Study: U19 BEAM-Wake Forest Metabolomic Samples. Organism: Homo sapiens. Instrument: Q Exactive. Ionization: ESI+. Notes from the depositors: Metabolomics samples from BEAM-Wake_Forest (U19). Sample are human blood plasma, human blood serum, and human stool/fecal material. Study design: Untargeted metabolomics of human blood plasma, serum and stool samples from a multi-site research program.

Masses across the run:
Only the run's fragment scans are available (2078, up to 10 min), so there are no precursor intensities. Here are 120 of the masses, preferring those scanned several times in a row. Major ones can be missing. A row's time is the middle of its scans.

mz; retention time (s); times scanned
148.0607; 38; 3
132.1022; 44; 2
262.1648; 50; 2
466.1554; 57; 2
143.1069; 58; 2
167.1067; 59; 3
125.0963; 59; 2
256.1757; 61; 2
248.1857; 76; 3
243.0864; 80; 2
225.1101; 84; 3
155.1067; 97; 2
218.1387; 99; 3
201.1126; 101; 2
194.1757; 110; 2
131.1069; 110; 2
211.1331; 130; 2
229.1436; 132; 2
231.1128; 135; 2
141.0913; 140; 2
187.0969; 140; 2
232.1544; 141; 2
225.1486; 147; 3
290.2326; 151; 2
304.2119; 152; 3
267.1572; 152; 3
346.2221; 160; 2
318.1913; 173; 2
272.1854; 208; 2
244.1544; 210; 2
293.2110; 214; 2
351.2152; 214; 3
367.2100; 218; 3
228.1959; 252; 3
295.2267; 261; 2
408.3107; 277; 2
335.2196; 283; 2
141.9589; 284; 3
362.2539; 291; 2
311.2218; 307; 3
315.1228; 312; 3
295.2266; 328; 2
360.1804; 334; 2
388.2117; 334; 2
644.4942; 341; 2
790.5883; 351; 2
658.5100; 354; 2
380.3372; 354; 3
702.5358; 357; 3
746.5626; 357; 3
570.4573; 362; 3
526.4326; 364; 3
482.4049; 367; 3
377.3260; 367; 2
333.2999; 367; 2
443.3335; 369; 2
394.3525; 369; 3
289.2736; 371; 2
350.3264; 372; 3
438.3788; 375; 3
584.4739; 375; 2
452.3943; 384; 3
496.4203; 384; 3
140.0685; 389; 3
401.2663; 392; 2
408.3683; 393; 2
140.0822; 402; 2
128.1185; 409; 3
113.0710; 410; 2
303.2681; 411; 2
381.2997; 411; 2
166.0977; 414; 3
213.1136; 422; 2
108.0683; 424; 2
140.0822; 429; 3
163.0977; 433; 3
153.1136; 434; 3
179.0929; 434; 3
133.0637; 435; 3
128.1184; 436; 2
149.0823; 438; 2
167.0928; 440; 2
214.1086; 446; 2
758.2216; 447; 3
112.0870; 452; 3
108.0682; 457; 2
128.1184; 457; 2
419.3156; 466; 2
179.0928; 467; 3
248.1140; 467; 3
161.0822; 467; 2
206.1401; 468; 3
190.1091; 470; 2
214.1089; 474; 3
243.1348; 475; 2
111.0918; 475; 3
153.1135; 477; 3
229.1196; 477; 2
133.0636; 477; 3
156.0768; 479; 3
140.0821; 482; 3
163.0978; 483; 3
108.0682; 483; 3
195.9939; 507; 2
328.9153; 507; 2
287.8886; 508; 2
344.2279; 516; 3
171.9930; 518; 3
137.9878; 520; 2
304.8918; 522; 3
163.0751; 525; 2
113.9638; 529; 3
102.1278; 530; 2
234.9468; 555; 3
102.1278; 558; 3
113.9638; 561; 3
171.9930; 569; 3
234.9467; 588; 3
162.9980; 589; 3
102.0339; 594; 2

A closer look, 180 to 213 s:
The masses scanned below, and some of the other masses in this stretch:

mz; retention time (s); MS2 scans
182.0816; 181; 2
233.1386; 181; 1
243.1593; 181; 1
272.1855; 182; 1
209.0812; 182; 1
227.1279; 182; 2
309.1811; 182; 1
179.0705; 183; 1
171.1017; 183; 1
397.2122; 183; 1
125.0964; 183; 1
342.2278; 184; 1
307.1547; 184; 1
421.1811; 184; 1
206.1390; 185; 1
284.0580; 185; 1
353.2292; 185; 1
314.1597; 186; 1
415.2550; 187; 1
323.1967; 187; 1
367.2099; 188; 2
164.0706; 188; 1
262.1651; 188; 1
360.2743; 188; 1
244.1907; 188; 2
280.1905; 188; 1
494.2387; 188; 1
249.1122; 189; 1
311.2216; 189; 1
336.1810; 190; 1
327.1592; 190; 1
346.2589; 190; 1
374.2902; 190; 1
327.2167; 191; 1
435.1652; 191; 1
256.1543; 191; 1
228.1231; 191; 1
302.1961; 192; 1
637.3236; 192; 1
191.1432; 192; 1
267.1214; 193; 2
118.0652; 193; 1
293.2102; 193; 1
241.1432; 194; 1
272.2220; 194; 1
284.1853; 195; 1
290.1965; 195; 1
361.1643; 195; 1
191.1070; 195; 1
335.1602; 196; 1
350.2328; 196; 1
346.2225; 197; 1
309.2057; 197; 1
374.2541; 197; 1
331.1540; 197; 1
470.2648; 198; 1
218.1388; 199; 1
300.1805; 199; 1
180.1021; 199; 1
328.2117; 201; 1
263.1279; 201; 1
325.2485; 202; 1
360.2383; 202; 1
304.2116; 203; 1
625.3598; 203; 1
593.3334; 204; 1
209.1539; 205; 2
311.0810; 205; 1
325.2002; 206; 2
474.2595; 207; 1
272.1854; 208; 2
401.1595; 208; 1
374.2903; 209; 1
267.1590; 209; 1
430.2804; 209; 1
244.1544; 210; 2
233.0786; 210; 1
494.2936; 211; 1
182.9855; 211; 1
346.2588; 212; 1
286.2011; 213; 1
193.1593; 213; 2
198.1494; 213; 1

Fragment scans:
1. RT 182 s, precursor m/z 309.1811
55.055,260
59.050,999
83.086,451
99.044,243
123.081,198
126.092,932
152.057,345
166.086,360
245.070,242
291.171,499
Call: Best ion formula, uncertain: C16H25N2O4+. Estimated probability 0.80.
Fragment ions:
  291.171: C16H23N2O3+ loss of H2O
  166.086: C9H12NO2+
  126.092: C7H12NO+
  123.081: C8H11O+
  99.044: C5H7O2+
  83.086: C6H11+
  59.050: C3H7O+
  55.055: C4H7+

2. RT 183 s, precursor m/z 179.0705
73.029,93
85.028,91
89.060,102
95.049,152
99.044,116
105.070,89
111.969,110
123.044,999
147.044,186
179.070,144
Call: Composition C10H11O3+; not identified further. Estimated probability 1.00.
Fragment ions:
  179.070: C10H11O3+ precursor
  147.044: C9H7O2+ loss of CH4O
  123.044: C7H7O2+ loss of C3H4O
  105.070: C8H9+ loss of C2H2O3
  99.044: C5H7O2+ loss of C5H4O
  95.049: C6H7O+ loss of C4H4O2
  85.028: C4H5O2+ loss of C6H6O
  73.029: C3H5O2+

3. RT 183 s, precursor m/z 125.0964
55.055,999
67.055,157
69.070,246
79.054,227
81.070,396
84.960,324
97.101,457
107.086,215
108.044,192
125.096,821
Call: Composition C8H13O+; not identified further. Estimated probability 1.00.
Fragment ions:
  125.096: C8H13O+ precursor
  107.086: C8H11+ loss of H2O
  97.101: C7H13+ loss of CO
  81.070: C6H9+ loss of C2H4O
  79.054: C6H7+ loss of C2H6O
  69.070: C5H9+ loss of C3H4O
  67.055: C5H7+ loss of C3H6O
  55.055: C4H7+ loss of C4H6O

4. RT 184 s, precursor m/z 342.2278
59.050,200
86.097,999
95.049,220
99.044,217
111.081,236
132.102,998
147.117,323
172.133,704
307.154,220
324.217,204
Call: Likely formula C18H31NO5 ([M+H]+, ion C18H32NO5+). Estimated probability 0.93. Class: Carboxylic acids and derivatives.
Fragment ions:
  324.217: C18H30NO4+ loss of H2O
  172.133: C9H18NO2+
  147.117: C11H15+
  132.102: C6H14NO2+
  111.081: C7H11O+
  99.044: C5H7O2+
  95.049: C6H7O+
  86.097: C5H12N+
  59.050: C3H7O+

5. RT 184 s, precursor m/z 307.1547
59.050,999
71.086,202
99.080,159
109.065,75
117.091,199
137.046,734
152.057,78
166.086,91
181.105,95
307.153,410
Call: Fragments with one fitting formula: 137.046 C5H5N4O+, 117.091 C6H13O2+, 109.065 C7H9O+, 99.080 C6H11O+, 71.086 C5H11+, 59.050 C3H7O+. No confident formula. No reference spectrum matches.

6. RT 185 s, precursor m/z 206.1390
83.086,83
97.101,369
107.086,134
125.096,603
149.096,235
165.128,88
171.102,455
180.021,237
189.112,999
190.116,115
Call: Likely formula C9H16O4 ([M+NH4]+, ion C9H20NO4+). Estimated probability 0.98.
Chance of each structure for C9H16O4 [M+NH4]+:
  Azelaic acid, O=C(O)CCCCCCCC(=O)O 0.24
  not listed 0.76
Fragment ions:
  189.112: C9H17O4+ loss of NH3
  171.102: C9H15O3+ loss of H2O + NH3
  125.096: C8H13O+
  107.086: C8H11+
  97.101: C7H13+
  83.086: C6H11+

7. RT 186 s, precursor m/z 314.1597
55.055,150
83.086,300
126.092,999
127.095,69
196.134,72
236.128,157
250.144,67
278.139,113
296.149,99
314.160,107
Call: Composition C15H24NO6+; not identified further. Estimated probability 0.97.
Fragment ions:
  314.160: C15H24NO6+ precursor
  296.149: C15H22NO5+ loss of H2O
  278.139: C15H20NO4+ loss of 2 H2O
  250.144: C14H20NO3+ loss of CH2O2 + H2O
  236.128: C13H18NO3+ loss of C2H6O3
  196.134: C11H18NO2+
  126.092: C7H12NO+
  83.086: C6H11+
  55.055: C4H7+

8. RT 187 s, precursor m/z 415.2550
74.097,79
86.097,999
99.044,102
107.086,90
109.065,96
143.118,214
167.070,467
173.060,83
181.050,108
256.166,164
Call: Candidate ion formulas, none certain: C19H35N4O6+ 0.64. The first would be C19H34N4O6 as [M+H]+. Assuming C19H35N4O6+: fragments: 256.166 C12H22N3O3+, 181.050 C9H9O4+, 173.060 C11H9O2+, 167.070 C9H11O3+, 143.118 C7H15N2O+, 109.065 C7H9O+, 107.086 C8H11+, 99.044 C5H7O2+, 86.097 C5H12N+, 74.097 C4H12N+. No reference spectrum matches.

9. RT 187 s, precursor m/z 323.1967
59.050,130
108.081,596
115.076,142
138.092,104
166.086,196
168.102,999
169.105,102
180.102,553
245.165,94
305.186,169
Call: Best ion formula, uncertain: C17H27N2O4+. Estimated probability 0.64.
Fragment ions:
  305.186: C17H25N2O3+ loss of H2O
  245.165: C15H21N2O+ loss of C2H6O3
  180.102: C10H14NO2+
  168.102: C9H14NO2+
  166.086: C9H12NO2+
  138.092: C8H12NO+
  115.076: C6H11O2+
  108.081: C7H10N+
  59.050: C3H7O+

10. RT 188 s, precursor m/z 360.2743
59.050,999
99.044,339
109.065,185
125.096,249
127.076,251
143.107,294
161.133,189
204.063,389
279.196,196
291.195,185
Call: Likely formula C19H34O5 ([M+NH4]+, ion C19H38NO5+). Estimated probability 0.77.
Fragment ions:
  279.196: C17H27O3+
  161.133: C12H17+
  143.107: C8H15O2+
  127.076: C7H11O2+
  125.096: C8H13O+
  109.065: C7H9O+
  99.044: C5H7O2+
  59.050: C3H7O+

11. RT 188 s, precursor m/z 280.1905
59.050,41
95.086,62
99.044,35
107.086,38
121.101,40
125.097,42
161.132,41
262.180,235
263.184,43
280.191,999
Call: Composition C16H26NO3+; not identified further. Estimated probability 0.99.
Fragment ions:
  280.191: C16H26NO3+ precursor
  262.180: C16H24NO2+ loss of H2O
  161.132: C12H17+
  125.097: C8H13O+
  121.101: C9H13+
  107.086: C8H11+
  99.044: C5H7O2+
  95.086: C7H11+
  59.050: C3H7O+

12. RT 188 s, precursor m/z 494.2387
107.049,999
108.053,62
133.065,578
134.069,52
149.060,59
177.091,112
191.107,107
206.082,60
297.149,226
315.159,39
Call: 1,7-bis(4-hydroxyphenyl)-5-[(2R,3R,4S,5S,6R)-3,4,5-trihydroxy-6-(hydroxymethyl)oxan-2-yl]oxyheptan-3-one, C25H32O9, [M+NH4]+, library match (level 2). SMILES c1cc(CCC(CC(=O)CCc2ccc(O)cc2)OC2OC(CO)C(O)C(O)C2O)ccc1O No standard was run, so an isomer is possible.
Fragment ions:
  315.159: C19H23O4+
  297.149: C19H21O3+
  191.107: C12H15O2+
  177.091: C11H13O2+
  149.060: C9H9O2+
  133.065: C9H9O+
  107.049: C7H7O+

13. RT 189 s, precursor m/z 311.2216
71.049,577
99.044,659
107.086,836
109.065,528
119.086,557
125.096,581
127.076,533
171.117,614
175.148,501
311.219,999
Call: [M+H]+ of C18H30O4. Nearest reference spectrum Sterebin A, CC(=O)C=CC1C(C)(O)C(O)C(O)C2C(C)(C)CCCC21C; the fit is partial, so an isomer is as likely.
Fragment ions:
  311.219: C18H31O4+ precursor
  175.148: C13H19+
  171.117: C13H15+
  125.096: C8H13O+
  119.086: C9H11+
  109.065: C7H9O+
  107.086: C8H11+
  99.044: C5H7O2+

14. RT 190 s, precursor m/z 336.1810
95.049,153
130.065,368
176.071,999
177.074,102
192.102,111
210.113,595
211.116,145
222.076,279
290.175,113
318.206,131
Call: Losses from the precursor: CH2O2 to 290.175. Candidate ion formulas, none certain: C18H26NO5+ 0.84. Assuming C18H26NO5+: assigned product ions: 290.175 C17H24NO3+, 222.076 C11H12NO4+, 210.113 C11H16NO3+, 192.102 C11H14NO2+, 176.071 C10H10NO2+, 130.065 C9H8N+, 95.049 C6H7O+. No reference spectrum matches.

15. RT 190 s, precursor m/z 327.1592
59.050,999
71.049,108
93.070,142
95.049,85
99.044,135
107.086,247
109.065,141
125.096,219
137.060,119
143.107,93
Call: Best ion formula, uncertain: C20H23O4+. Estimated probability 0.81.
Fragment ions:
  143.107: C8H15O2+
  137.060: C8H9O2+
  125.096: C8H13O+
  109.065: C7H9O+
  107.086: C8H11+
  99.044: C5H7O2+
  95.049: C6H7O+
  93.070: C7H9+
  71.049: C4H7O+
  59.050: C3H7O+

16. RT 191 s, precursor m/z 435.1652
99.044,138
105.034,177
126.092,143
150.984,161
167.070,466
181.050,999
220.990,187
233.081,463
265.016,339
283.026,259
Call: Fragments with one fitting formula: 167.070 C9H11O3+, 126.092 C7H12NO+, 99.044 C5H7O2+. No confident formula. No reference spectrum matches.

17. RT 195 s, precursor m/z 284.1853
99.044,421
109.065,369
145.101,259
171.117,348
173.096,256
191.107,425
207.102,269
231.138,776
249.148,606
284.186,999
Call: Composition C15H26NO4+; not identified further. Estimated probability 1.00.
Fragment ions:
  284.186: C15H26NO4+ precursor
  249.148: C15H21O3+ loss of H2O + NH3
  231.138: C15H19O2+ loss of 2 H2O + NH3
  207.102: C12H15O3+
  191.107: C12H15O2+
  173.096: C12H13O+
  171.117: C13H15+
  145.101: C11H13+
  109.065: C7H9O+
  99.044: C5H7O2+

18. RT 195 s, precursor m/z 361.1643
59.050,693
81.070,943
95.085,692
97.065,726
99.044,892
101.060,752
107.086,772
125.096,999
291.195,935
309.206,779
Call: Composition C20H25O6+; not identified further. Estimated probability 0.98.
Fragment ions:
  125.096: C8H13O+
  107.086: C8H11+
  101.060: C5H9O2+
  99.044: C5H7O2+
  97.065: C6H9O+
  95.085: C7H11+
  81.070: C6H9+
  59.050: C3H7O+

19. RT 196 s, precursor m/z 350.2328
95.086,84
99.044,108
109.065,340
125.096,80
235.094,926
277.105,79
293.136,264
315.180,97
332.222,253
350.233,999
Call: Composition C20H32NO4+; not identified further.

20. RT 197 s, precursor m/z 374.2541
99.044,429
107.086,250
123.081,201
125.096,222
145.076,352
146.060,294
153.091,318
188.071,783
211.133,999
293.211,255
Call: Composition C19H36NO6+; not identified further. Estimated probability 0.93.
Fragment ions:
  293.211: C18H29O3+
  211.133: C12H19O3+
  188.071: C11H10NO2+
  153.091: C9H13O2+
  125.096: C8H13O+
  123.081: C8H11O+
  107.086: C8H11+
  99.044: C5H7O2+

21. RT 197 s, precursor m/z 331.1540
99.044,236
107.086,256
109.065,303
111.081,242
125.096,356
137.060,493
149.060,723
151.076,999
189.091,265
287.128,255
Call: Composition C19H23O5+; not identified further. Estimated probability 0.99.
Fragment ions:
  287.128: C17H19O4+ loss of C2H4O
  189.091: C12H13O2+
  151.076: C9H11O2+
  149.060: C9H9O2+
  137.060: C8H9O2+
  125.096: C8H13O+
  111.081: C7H11O+
  109.065: C7H9O+
  107.086: C8H11+
  99.044: C5H7O2+

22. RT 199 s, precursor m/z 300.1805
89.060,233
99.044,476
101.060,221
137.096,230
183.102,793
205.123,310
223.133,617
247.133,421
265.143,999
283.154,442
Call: Composition C15H26NO5+; not identified further. Estimated probability 1.00.
Fragment ions:
  283.154: C15H23O5+ loss of NH3
  265.143: C15H21O4+ loss of H2O + NH3
  247.133: C15H19O3+ loss of 2 H2O + NH3
  223.133: C13H19O3+ loss of C2H7NO2
  205.123: C13H17O2+
  183.102: C10H15O3+
  137.096: C9H13O+
  101.060: C5H9O2+
  99.044: C5H7O2+
  89.060: C4H9O2+

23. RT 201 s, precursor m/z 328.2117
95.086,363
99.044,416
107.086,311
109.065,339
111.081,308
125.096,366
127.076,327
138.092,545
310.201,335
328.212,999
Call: Composition C17H30NO5+; not identified further. This ion alone may not settle the call. Estimated probability 0.96.
Fragment ions:
  328.212: C17H30NO5+ precursor
  138.092: C8H12NO+
  127.076: C7H11O2+
  125.096: C8H13O+
  111.081: C7H11O+
  109.065: C7H9O+
  107.086: C8H11+
  99.044: C5H7O2+
  95.086: C7H11+

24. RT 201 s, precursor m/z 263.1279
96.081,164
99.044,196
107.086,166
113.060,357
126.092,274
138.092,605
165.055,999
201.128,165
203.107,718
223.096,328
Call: Composition C15H19O4+; not identified further. Estimated probability 0.99.
Fragment ions:
  223.096: C12H15O4+ loss of C3H4
  203.107: C13H15O2+ loss of C2H4O2
  201.128: C14H17O+ loss of CH2O3
  165.055: C9H9O3+ loss of C6H10O
  113.060: C6H9O2+
  107.086: C8H11+
  99.044: C5H7O2+

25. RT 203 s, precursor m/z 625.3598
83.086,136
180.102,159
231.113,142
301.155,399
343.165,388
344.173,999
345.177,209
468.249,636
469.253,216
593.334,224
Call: Likely formula C34H48N4O7 ([M+H]+, ion C34H49N4O7+). Estimated probability 0.96. Class: Tetrapyrroles and derivatives.
Fragment ions:
  593.334: C33H45N4O6+ loss of CH4O
  468.249: C26H34N3O5+
  344.173: C19H24N2O4+•
  343.165: C19H23N2O4+
  301.155: C17H21N2O3+
  231.113: C13H15N2O2+
  180.102: C10H14NO2+
  83.086: C6H11+

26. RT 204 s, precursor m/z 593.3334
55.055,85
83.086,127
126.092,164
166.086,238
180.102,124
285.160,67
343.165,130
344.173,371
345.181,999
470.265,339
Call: Likely formula C33H44N4O6 ([M+H]+, ion C33H45N4O6+). Estimated probability 0.96. Class: Tetrapyrroles and derivatives.
Chance of each structure for C33H44N4O6 [M+H]+:
  Urobilinogen, CCC1=C(C)C(Cc2[nH]c(Cc3[nH]c(CC4NC(=O)C(C)=C4CC)c(C)c3CCC(=O)O)c(CCC(=O)O)c2C)NC1=O 0.47
  not listed 0.53
Fragment ions:
  470.265: C26H36N3O5+
  345.181: C19H25N2O4+
  344.173: C19H24N2O4+•
  343.165: C19H23N2O4+
  285.160: C17H21N2O2+
  180.102: C10H14NO2+
  166.086: C9H12NO2+
  126.092: C7H12NO+
  83.086: C6H11+
  55.055: C4H7+

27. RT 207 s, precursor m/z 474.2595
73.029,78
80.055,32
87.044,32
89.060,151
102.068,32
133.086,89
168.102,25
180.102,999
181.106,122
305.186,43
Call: Fragments with one fitting formula: 133.086 C6H13O3+, 89.060 C4H9O2+, 73.029 C3H5O2+. Candidate ion formulas, none certain: C25H36N3O6+ 0.36. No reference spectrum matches.

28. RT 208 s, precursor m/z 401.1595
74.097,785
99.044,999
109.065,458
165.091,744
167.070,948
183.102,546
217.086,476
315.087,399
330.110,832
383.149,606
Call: Losses from the precursor: H2O to 383.149. Fragments with one fitting formula: 109.065 C7H9O+, 99.044 C5H7O2+, 74.097 C4H12N+. No confident formula. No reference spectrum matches.

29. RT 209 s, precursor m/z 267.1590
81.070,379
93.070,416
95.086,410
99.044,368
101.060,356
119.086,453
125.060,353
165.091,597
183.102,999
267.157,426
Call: Composition C15H23O4+; not identified further. Estimated probability 1.00.
Fragment ions:
  267.157: C15H23O4+ precursor
  183.102: C10H15O3+ loss of C5H8O
  165.091: C10H13O2+
  125.060: C7H9O2+
  119.086: C9H11+
  101.060: C5H9O2+
  99.044: C5H7O2+
  95.086: C7H11+
  93.070: C7H9+
  81.070: C6H9+

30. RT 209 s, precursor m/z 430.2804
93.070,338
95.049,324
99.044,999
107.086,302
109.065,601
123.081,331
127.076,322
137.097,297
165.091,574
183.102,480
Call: Likely formula C22H36O7 ([M+NH4]+, ion C22H40NO7+). This scan alone may not settle the call. Estimated probability 0.90.
Fragment ions:
  183.102: C10H15O3+
  165.091: C10H13O2+
  137.097: C9H13O+
  127.076: C7H11O2+
  123.081: C8H11O+
  109.065: C7H9O+
  107.086: C8H11+
  99.044: C5H7O2+
  95.049: C6H7O+
  93.070: C7H9+

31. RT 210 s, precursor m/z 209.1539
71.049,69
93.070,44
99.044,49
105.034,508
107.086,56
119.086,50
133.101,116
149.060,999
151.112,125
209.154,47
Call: Likely formula C13H20O2 ([M+H]+, ion C13H21O2+). Much of the strong signal is not assigned to this ion.

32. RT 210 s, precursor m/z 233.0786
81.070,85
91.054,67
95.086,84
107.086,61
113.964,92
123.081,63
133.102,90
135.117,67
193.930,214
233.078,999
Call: Likely formula C11H14O4 ([M+Na]+, ion C11H14NaO4+). This scan alone may not settle the call. Estimated probability 0.90.
Fragment ions:
  233.078: C11H14NaO4+ precursor
  123.081: C8H11O+
  107.086: C8H11+
  95.086: C7H11+
  91.054: C7H7+
  81.070: C6H9+

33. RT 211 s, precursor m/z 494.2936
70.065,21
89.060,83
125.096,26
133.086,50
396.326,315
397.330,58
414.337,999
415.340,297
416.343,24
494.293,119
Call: Likely formula C27H43NO5S ([M+H]+, ion C27H44NO5S+). Estimated probability 0.79.
Fragment ions:
  494.293: C27H44NO5S+ precursor
  414.337: C27H44NO2+ loss of SO3
  396.326: C27H42NO+ loss of H2O4S

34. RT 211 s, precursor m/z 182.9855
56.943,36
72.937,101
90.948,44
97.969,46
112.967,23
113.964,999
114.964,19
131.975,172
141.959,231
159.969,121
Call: Likely inorganic or metal-containing ion. Estimated probability 0.80.

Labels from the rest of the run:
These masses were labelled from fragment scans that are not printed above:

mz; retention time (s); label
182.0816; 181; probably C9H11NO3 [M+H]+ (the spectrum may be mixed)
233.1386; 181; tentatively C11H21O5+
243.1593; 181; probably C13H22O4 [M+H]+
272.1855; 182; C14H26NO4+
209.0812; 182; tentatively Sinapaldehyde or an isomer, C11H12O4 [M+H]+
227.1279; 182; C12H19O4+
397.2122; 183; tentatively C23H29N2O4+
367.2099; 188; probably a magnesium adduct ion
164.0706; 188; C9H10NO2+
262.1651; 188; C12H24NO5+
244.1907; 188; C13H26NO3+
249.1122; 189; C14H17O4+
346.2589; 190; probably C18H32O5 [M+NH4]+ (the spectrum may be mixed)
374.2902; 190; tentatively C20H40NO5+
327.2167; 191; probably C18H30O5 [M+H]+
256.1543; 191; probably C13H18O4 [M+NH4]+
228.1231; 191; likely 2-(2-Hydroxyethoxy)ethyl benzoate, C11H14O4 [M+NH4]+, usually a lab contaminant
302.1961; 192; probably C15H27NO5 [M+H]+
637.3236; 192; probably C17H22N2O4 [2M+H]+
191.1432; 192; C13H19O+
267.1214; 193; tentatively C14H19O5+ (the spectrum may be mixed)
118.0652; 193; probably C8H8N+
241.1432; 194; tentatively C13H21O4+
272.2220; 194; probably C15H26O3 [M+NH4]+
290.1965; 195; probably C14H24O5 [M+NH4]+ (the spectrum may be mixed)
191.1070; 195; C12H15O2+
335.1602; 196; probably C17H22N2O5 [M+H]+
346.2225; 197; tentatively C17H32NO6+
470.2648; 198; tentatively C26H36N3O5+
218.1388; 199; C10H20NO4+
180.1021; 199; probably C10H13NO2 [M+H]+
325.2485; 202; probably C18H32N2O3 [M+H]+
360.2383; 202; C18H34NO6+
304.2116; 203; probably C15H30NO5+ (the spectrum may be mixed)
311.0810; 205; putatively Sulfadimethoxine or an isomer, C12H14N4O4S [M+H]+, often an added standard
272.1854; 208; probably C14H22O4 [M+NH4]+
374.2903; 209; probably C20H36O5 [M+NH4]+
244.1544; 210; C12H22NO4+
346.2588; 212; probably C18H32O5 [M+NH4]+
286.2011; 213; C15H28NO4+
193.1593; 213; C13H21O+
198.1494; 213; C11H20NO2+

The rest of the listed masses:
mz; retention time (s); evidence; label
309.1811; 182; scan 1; tentatively C16H25N2O4+
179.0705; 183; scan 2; C10H11O3+
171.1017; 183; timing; probably [M+H-H2O]+ of the molecule that gives 206.1390 (C9H16O4)
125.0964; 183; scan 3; C8H13O+
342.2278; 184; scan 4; probably C18H31NO5 [M+H]+
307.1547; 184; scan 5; no label
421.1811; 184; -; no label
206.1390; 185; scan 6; probably C9H16O4 [M+NH4]+
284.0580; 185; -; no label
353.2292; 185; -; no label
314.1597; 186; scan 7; C15H24NO6+
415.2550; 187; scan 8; no label
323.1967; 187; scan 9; tentatively C17H27N2O4+
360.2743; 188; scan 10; probably C19H34O5 [M+NH4]+
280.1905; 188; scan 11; C16H26NO3+
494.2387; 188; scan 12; putatively 1,7-bis(4-hydroxyphenyl)-5-[(2R,3R,4S,5S,6R)-3,4,5-trihydroxy-6-(hydroxymethyl)oxan-2-yl]oxyheptan-3-one or an isomer, C25H32O9 [M+NH4]+
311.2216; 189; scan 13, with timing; tentatively Sterebin A or an isomer, C18H30O4 [M+H]+, though it may just be [M+H-H2O]+ of the molecule that gives 346.2589 (C18H32O5)
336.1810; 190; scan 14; no label
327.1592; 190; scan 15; tentatively C20H23O4+
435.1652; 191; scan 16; no label
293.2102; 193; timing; probably [M+H-2H2O]+ of the molecule that gives 346.2589 (C18H32O5)
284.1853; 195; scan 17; C15H26NO4+
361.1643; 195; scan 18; C20H25O6+
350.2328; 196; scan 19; probably C20H32NO4+
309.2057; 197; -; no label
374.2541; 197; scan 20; C19H36NO6+
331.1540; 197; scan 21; C19H23O5+
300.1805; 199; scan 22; C15H26NO5+
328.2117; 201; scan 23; probably C17H30NO5+
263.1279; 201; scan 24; C15H19O4+
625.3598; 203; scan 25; probably C34H48N4O7 [M+H]+
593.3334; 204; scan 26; probably C33H44N4O6 [M+H]+
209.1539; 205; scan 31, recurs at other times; probably C13H20O2 [M+H]+ (the spectrum may be mixed) (perhaps background, or a peak's tail)
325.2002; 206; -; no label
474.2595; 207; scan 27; no label
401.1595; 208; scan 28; no label
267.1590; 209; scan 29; C15H23O4+
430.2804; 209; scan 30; probably C22H36O7 [M+NH4]+
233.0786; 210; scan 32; probably C11H14O4 [M+Na]+
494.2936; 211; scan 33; probably C27H43NO5S [M+H]+
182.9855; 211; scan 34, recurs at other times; probably an inorganic or metal-containing ion (perhaps background, or a peak's tail)

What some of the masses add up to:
- At 185 s, 2 masses probably come from one molecule, C9H16O4: 206.1390 [M+NH4]+ and 171.1017 [M+H-H2O]+.
- At 190 s, 2 masses probably come from one molecule, C18H32O5: 346.2589 [M+NH4]+ and 293.2102 [M+H-2H2O]+.